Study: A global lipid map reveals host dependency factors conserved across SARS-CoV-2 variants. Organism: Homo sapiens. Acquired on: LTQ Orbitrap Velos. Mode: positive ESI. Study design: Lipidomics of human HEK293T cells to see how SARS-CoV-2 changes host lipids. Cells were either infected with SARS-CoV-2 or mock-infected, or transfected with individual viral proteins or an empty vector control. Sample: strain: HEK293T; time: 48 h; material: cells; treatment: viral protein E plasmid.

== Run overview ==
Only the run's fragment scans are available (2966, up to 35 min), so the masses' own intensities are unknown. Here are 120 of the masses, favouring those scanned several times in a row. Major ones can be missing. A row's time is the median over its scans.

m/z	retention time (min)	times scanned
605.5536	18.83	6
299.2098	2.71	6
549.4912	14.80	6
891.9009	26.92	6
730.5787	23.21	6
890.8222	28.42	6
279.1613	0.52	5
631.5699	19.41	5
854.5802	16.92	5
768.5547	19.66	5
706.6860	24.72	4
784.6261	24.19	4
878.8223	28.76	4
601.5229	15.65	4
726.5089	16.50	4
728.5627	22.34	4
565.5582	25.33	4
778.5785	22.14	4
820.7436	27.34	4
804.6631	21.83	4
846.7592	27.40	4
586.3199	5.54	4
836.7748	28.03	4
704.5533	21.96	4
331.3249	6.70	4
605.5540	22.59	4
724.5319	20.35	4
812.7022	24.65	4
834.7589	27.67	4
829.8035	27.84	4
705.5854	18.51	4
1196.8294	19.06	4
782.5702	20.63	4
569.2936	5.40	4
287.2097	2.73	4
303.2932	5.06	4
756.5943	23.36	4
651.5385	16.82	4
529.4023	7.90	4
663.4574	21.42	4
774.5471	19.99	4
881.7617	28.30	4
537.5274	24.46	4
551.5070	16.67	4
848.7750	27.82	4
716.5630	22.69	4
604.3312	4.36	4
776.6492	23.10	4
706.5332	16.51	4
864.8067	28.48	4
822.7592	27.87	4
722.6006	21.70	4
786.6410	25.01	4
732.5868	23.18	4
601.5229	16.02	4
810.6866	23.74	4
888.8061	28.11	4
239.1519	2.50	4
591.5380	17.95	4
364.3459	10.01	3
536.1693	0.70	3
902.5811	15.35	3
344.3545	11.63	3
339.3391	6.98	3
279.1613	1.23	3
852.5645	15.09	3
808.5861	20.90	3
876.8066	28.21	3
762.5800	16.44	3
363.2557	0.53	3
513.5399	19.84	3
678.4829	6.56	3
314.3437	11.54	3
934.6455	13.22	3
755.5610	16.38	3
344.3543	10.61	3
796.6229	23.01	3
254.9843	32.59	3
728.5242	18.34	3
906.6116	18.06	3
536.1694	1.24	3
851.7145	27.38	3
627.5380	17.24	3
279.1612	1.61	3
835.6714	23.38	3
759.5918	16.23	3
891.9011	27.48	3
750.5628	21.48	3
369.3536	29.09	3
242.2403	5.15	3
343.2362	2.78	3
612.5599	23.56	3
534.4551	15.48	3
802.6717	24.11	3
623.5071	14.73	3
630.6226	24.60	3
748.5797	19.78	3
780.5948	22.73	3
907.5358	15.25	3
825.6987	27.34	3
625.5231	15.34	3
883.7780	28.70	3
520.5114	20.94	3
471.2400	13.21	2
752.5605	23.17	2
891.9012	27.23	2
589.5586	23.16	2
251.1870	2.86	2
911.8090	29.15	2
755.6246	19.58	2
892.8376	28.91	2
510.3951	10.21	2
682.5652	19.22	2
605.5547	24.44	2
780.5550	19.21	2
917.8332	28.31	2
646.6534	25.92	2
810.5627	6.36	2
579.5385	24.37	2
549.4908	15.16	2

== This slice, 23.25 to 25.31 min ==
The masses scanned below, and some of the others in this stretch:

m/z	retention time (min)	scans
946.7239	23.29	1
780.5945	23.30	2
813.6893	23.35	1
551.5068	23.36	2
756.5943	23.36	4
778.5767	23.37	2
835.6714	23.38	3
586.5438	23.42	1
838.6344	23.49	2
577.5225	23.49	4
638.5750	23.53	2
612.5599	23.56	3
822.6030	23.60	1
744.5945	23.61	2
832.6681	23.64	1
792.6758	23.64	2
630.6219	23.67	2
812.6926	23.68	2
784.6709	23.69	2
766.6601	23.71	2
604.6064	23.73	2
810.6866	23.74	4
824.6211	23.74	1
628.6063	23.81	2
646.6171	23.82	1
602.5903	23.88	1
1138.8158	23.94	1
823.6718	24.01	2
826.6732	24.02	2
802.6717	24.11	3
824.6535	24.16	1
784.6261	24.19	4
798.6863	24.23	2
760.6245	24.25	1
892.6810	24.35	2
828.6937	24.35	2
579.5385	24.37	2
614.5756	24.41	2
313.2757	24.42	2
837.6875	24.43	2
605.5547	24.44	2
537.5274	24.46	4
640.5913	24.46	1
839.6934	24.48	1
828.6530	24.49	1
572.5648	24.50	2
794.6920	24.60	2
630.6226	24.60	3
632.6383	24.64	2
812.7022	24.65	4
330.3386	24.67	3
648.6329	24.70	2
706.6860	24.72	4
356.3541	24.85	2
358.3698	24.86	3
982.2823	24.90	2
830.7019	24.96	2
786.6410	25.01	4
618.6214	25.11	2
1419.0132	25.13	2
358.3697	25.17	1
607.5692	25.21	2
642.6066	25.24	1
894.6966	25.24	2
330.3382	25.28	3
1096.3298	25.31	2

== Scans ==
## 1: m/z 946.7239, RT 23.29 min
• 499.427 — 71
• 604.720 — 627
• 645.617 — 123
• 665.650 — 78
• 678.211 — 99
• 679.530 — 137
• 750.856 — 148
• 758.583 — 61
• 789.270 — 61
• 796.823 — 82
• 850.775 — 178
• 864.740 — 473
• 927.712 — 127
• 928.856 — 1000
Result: Best ion formula, uncertain: C52H100NO13+. This scan alone may not settle the call.

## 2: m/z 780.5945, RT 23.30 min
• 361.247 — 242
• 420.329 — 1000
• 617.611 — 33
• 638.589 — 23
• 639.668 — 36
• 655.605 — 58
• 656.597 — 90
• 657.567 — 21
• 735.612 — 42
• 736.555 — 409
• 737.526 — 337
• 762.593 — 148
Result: Best ion formula, uncertain: C45H83NO7P+.

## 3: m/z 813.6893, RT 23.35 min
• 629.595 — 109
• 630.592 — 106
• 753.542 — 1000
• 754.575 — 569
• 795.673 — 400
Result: Ion formula C47H94N2O6P+; adduct and structure open. This scan alone may not settle the call. Much of the strong signal is not assigned to this ion.

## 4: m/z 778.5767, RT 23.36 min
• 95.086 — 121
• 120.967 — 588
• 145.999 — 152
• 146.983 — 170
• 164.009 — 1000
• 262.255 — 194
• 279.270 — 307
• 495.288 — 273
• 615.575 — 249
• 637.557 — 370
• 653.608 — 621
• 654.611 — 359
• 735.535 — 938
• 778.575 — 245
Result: Likely formula C43H82NO7P ([M+Na]+, ion C43H82NNaO7P+).
Annotated peaks: 95.086 = C7H11+ | 145.999 = C2H6NNaO3P+ | 146.983 = C2H5NaO4P+ | 164.009 = C2H8NNaO4P+ | 262.255 = C18H32N+ | 279.270 = C19H35O+ | 495.288 = C25H45NaO6P+ | 615.575 = C41H75O3+ | 735.535 = C41H77NaO7P+ (loss of C2H5N) | 778.575 = precursor

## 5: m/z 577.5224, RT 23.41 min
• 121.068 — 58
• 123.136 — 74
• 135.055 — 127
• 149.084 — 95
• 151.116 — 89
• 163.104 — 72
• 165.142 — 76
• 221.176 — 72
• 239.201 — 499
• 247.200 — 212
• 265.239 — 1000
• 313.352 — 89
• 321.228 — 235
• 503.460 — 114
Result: Best ion formula, uncertain: C37H69O4+. This scan alone may not settle the call. Much of the strong signal is not assigned to this ion.

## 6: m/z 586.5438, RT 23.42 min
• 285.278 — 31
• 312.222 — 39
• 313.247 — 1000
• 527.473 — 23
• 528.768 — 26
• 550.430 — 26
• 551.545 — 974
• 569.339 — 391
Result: Best ion formula, uncertain: C35H72NO5+. This scan alone may not settle the call. Much of the strong signal is not assigned to this ion.

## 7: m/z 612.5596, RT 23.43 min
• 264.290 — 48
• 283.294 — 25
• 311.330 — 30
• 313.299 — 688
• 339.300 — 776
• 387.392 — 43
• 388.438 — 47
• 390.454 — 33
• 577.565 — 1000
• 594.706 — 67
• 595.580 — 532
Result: Reads as inorganic or metal-containing ion.

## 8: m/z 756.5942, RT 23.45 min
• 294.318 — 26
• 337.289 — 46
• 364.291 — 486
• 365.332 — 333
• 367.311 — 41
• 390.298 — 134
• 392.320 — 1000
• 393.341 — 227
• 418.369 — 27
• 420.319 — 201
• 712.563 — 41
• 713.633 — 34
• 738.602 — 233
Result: Comes out with scan 4, and the two masses fit one molecule, C43H82NO7P, as [M+Na]+ there and [M+H]+ here. The ion is then C43H83NO7P+.
Annotated peaks: 337.289 = C18H42O3P+ | 392.320 = C24H42NO3+ | 393.341 = C28H43N+•

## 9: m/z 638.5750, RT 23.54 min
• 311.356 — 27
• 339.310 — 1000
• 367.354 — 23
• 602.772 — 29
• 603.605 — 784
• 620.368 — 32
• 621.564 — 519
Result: Ion formula C39H76NO5+; adduct and structure open. This scan alone may not settle the call.

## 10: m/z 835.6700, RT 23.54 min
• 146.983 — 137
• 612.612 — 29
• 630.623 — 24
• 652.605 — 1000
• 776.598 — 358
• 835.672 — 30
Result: Lipid SM 42:2;O2 (C47H93N2O6P, [M+Na]+); chains and positions are not fixed.
Annotated peaks: 146.983 = C2H5NaO4P+ | 776.598 = C44H84NNaO6P+ (loss of C3H9N) | 835.672 = precursor

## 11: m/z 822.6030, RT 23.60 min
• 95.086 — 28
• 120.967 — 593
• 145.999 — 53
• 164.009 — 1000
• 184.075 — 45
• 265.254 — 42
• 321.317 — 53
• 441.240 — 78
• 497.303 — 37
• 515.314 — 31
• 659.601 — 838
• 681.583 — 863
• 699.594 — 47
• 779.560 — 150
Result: Likely formula C45H86NO8P ([M+Na]+, ion C45H86NNaO8P+). Class: Glycerophospholipids.
Annotated peaks: 145.999 = C2H6NNaO3P+ | 164.009 = C2H8NNaO4P+ | 265.254 = C18H33O+ | 321.317 = C22H41O+ | 441.240 = C21H39NaO6P+ | 659.601 = C43H79O4+ | 681.583 = C43H78NaO4+ | 699.594 = C43H80NaO5+ | 779.560 = C43H81NaO8P+ (loss of C2H5N)

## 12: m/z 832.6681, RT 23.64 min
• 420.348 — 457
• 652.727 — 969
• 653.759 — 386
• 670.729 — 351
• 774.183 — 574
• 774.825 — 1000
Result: Ion formula C48H91NNaO8+; adduct and structure open. This ion alone may not settle the call.

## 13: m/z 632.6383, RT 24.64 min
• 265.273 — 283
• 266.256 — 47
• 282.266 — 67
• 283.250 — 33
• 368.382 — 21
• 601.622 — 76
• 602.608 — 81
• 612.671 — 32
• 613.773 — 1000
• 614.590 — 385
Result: Ion formula C42H82NO2+; adduct and structure open. This scan alone may not settle the call. Much of the strong signal is not assigned to this ion.

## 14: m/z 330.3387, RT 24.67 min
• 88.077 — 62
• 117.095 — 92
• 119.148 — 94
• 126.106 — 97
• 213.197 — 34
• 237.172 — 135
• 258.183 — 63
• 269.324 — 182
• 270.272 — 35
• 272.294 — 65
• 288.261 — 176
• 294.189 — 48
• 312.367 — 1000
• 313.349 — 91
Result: Best ion formula, uncertain: C20H44NO2+. This scan alone may not settle the call. Much of the strong signal is not assigned to this ion.

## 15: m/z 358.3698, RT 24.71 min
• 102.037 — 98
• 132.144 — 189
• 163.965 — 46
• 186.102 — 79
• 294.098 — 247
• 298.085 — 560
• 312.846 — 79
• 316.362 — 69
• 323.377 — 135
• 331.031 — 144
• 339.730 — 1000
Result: Best ion formula, uncertain: C22H48NO2+.

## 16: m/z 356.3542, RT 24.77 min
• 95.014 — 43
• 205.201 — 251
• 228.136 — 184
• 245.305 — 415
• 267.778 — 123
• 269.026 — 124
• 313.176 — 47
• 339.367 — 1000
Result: Ion formula C22H46NO2+; adduct and structure open.

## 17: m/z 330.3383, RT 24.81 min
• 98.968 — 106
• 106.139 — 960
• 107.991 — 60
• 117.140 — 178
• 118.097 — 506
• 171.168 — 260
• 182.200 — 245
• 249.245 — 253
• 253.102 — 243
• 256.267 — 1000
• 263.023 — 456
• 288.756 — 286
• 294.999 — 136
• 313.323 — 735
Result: Best ion formula, uncertain: C20H44NO2+. Much of the strong signal is not assigned to this ion.

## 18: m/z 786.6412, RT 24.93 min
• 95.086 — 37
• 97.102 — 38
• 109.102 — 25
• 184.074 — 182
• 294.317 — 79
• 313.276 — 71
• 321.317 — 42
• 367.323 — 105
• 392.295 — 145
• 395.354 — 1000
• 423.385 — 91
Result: A weak lead: PE O-40:2, C45H88NO7P, [M+H]+.
Annotated peaks: 184.074 = C5H15NO4P+ | 294.317 = C20H40N+ | 313.276 = C19H37O3+ | 321.317 = C22H41O+ | 367.323 = C23H43O3+ | 392.295 = C20H43NO4P+ | 395.354 = C25H47O3+ | 423.385 = C27H51O3+

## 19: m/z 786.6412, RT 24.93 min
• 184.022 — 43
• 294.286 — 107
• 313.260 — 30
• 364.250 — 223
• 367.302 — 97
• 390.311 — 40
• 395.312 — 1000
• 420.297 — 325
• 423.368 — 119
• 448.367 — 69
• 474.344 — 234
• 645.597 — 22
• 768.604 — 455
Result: Best ion formula, uncertain: C45H89NO7P+. This scan alone may not settle the call.

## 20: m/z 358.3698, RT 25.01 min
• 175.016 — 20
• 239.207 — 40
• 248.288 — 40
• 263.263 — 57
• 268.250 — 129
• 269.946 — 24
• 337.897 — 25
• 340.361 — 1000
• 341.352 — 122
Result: Best ion formula, uncertain: C22H48NO2+. This scan alone may not settle the call.

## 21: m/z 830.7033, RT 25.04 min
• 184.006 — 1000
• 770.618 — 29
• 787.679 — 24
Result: Best ion formula, uncertain: C48H97NO7P+. This scan alone may not settle the call.

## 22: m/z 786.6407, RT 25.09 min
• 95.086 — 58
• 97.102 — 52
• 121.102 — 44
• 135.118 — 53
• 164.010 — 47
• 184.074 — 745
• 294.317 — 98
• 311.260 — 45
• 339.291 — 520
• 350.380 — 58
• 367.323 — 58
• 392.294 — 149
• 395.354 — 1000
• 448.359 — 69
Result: Ion formula C45H89NO7P+; adduct and structure open. Class: Glycerophospholipids.
Annotated peaks: 95.086 = C7H11+ | 97.102 = C7H13+ | 121.102 = C9H13+ | 135.118 = C10H15+ | 184.074 = C5H15NO4P+ | 294.317 = C20H40N+ | 311.260 = C19H35O3+ | 339.291 = C21H39O3+ | 350.380 = C24H48N+ | 367.323 = C23H43O3+ | 392.294 = C20H43NO4P+ | 395.354 = C25H47O3+

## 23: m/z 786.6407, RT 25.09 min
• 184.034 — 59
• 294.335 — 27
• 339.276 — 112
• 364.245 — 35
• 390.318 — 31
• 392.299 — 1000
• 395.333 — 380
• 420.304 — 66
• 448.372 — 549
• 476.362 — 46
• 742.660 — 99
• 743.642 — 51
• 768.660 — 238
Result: Best ion formula, uncertain: C45H89NO7P+.

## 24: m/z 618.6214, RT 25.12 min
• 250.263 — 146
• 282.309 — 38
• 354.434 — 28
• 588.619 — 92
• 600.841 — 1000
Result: Ion formula C41H80NO2+; adduct and structure open. This scan alone may not settle the call. Much of the strong signal is not assigned to this ion.

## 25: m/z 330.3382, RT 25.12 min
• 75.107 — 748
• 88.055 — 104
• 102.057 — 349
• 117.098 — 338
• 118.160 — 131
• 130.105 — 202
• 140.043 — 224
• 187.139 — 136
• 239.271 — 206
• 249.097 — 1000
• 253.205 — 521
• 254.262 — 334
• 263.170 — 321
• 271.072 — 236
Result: Best ion formula, uncertain: C20H44NO2+. Much of the strong signal is not assigned to this ion.

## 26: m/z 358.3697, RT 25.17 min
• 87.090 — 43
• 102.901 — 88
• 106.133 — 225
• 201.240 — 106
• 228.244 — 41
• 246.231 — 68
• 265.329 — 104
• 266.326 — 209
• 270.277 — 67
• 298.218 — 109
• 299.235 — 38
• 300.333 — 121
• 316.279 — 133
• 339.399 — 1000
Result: Best ion formula, uncertain: C22H48NO2+.

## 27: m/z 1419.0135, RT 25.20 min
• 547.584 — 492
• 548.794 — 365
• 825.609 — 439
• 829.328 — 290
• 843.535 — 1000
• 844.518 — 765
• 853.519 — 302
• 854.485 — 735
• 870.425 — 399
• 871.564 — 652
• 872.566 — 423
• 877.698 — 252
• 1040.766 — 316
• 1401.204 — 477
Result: Best ion formula, uncertain: C77H146NO17P2+. Much of the strong signal is not assigned to this ion.

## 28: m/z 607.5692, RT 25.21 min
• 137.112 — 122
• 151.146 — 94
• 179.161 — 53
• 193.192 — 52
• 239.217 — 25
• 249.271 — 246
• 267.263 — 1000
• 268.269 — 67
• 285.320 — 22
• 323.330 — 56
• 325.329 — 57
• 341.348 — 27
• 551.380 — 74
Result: Ion formula C39H75O4+; adduct and structure open. This scan alone may not settle the call. Much of the strong signal is not assigned to this ion.

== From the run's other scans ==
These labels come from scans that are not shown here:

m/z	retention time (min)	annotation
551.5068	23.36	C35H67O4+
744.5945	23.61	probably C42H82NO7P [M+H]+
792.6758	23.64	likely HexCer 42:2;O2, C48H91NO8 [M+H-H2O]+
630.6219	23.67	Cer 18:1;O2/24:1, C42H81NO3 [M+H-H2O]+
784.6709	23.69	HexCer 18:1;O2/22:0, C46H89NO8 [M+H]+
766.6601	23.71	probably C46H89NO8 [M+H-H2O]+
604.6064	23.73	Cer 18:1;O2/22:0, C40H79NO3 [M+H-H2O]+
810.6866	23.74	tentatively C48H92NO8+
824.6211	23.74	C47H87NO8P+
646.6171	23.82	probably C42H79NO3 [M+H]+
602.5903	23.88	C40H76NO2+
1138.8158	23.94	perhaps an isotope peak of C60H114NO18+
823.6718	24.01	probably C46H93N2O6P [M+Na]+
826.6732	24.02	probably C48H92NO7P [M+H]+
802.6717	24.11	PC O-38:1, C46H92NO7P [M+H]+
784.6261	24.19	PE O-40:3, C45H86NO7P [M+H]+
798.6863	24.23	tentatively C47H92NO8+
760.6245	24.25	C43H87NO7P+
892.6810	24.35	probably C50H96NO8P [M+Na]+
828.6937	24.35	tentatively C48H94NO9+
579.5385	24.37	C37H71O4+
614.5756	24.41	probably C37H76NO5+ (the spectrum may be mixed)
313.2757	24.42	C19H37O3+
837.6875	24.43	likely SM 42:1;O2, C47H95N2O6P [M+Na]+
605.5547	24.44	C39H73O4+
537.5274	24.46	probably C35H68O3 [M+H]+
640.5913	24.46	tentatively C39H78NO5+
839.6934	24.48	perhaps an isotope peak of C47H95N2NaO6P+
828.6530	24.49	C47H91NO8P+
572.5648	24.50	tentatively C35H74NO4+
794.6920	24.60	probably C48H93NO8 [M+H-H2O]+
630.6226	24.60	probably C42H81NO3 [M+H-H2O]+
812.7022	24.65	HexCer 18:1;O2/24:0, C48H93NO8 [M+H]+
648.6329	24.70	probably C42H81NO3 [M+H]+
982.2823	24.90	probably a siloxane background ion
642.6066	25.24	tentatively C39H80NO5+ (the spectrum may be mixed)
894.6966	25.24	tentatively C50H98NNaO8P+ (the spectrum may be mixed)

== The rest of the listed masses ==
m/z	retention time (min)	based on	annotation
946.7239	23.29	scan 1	tentatively C52H100NO13+
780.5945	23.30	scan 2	tentatively C45H83NO7P+
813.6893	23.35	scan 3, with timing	probably [M+H]+ of the molecule that gives 835.6714 (SM 42:2;O2)
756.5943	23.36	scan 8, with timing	probably [M+H]+ of the molecule that gives 778.5767 (C43H82NO7P)
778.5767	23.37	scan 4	probably C43H82NO7P [M+Na]+
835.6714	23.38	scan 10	SM 42:2;O2, C47H93N2O6P [M+Na]+
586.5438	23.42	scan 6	tentatively C35H72NO5+ (the spectrum may be mixed)
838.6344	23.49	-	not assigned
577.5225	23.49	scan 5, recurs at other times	tentatively C37H69O4+ (the spectrum may be mixed) (perhaps background, or a peak's tail)
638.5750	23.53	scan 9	probably C39H76NO5+
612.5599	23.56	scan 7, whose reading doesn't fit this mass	not assigned
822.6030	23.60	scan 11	probably C45H86NO8P [M+Na]+
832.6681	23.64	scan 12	probably C48H91NNaO8+
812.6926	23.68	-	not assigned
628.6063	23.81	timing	probably [M+H-H2O]+ of the molecule that gives 646.6171 (C42H79NO3)
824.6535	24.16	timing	probably [M+Na]+ of the molecule that gives 802.6717 (PC O-38:1)
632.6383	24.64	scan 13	probably C42H82NO2+ (the spectrum may be mixed)
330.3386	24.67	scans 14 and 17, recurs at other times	tentatively C20H44NO2+ (the spectrum may be mixed) (perhaps background, or a peak's tail)
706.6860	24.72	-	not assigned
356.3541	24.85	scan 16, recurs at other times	probably C22H46NO2+ (perhaps background, or a peak's tail)
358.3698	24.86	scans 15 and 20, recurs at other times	tentatively C22H48NO2+ (perhaps background, or a peak's tail)
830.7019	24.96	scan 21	tentatively C48H97NO7P+
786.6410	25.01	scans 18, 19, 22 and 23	tentatively PE O-40:2, C45H88NO7P [M+H]+
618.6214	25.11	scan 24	probably C41H80NO2+ (the spectrum may be mixed)
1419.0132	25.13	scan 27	tentatively C77H146NO17P2+ (the spectrum may be mixed)
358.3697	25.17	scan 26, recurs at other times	tentatively C22H48NO2+ (perhaps background, or a peak's tail)
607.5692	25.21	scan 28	probably C39H75O4+ (the spectrum may be mixed)
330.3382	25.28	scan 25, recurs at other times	tentatively C20H44NO2+ (the spectrum may be mixed) (perhaps background, or a peak's tail)
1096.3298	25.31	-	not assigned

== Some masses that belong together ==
- At 23.37 min, 2 masses probably come from one molecule, C43H82NO7P: 778.5767 [M+Na]+ and 756.5943 [M+H]+.
- At 23.38 min, 2 masses probably come from one molecule, SM 42:2;O2 (C47H93N2O6P): 835.6714 [M+Na]+ and 813.6893 [M+H]+.
- At 23.82 min, 2 masses probably come from one molecule, C42H79NO3: 646.6171 [M+H]+ and 628.6063 [M+H-H2O]+.
- At 24.11 min, 2 masses probably come from one molecule, PC O-38:1 (C46H92NO7P): 802.6717 [M+H]+ and 824.6535 [M+Na]+.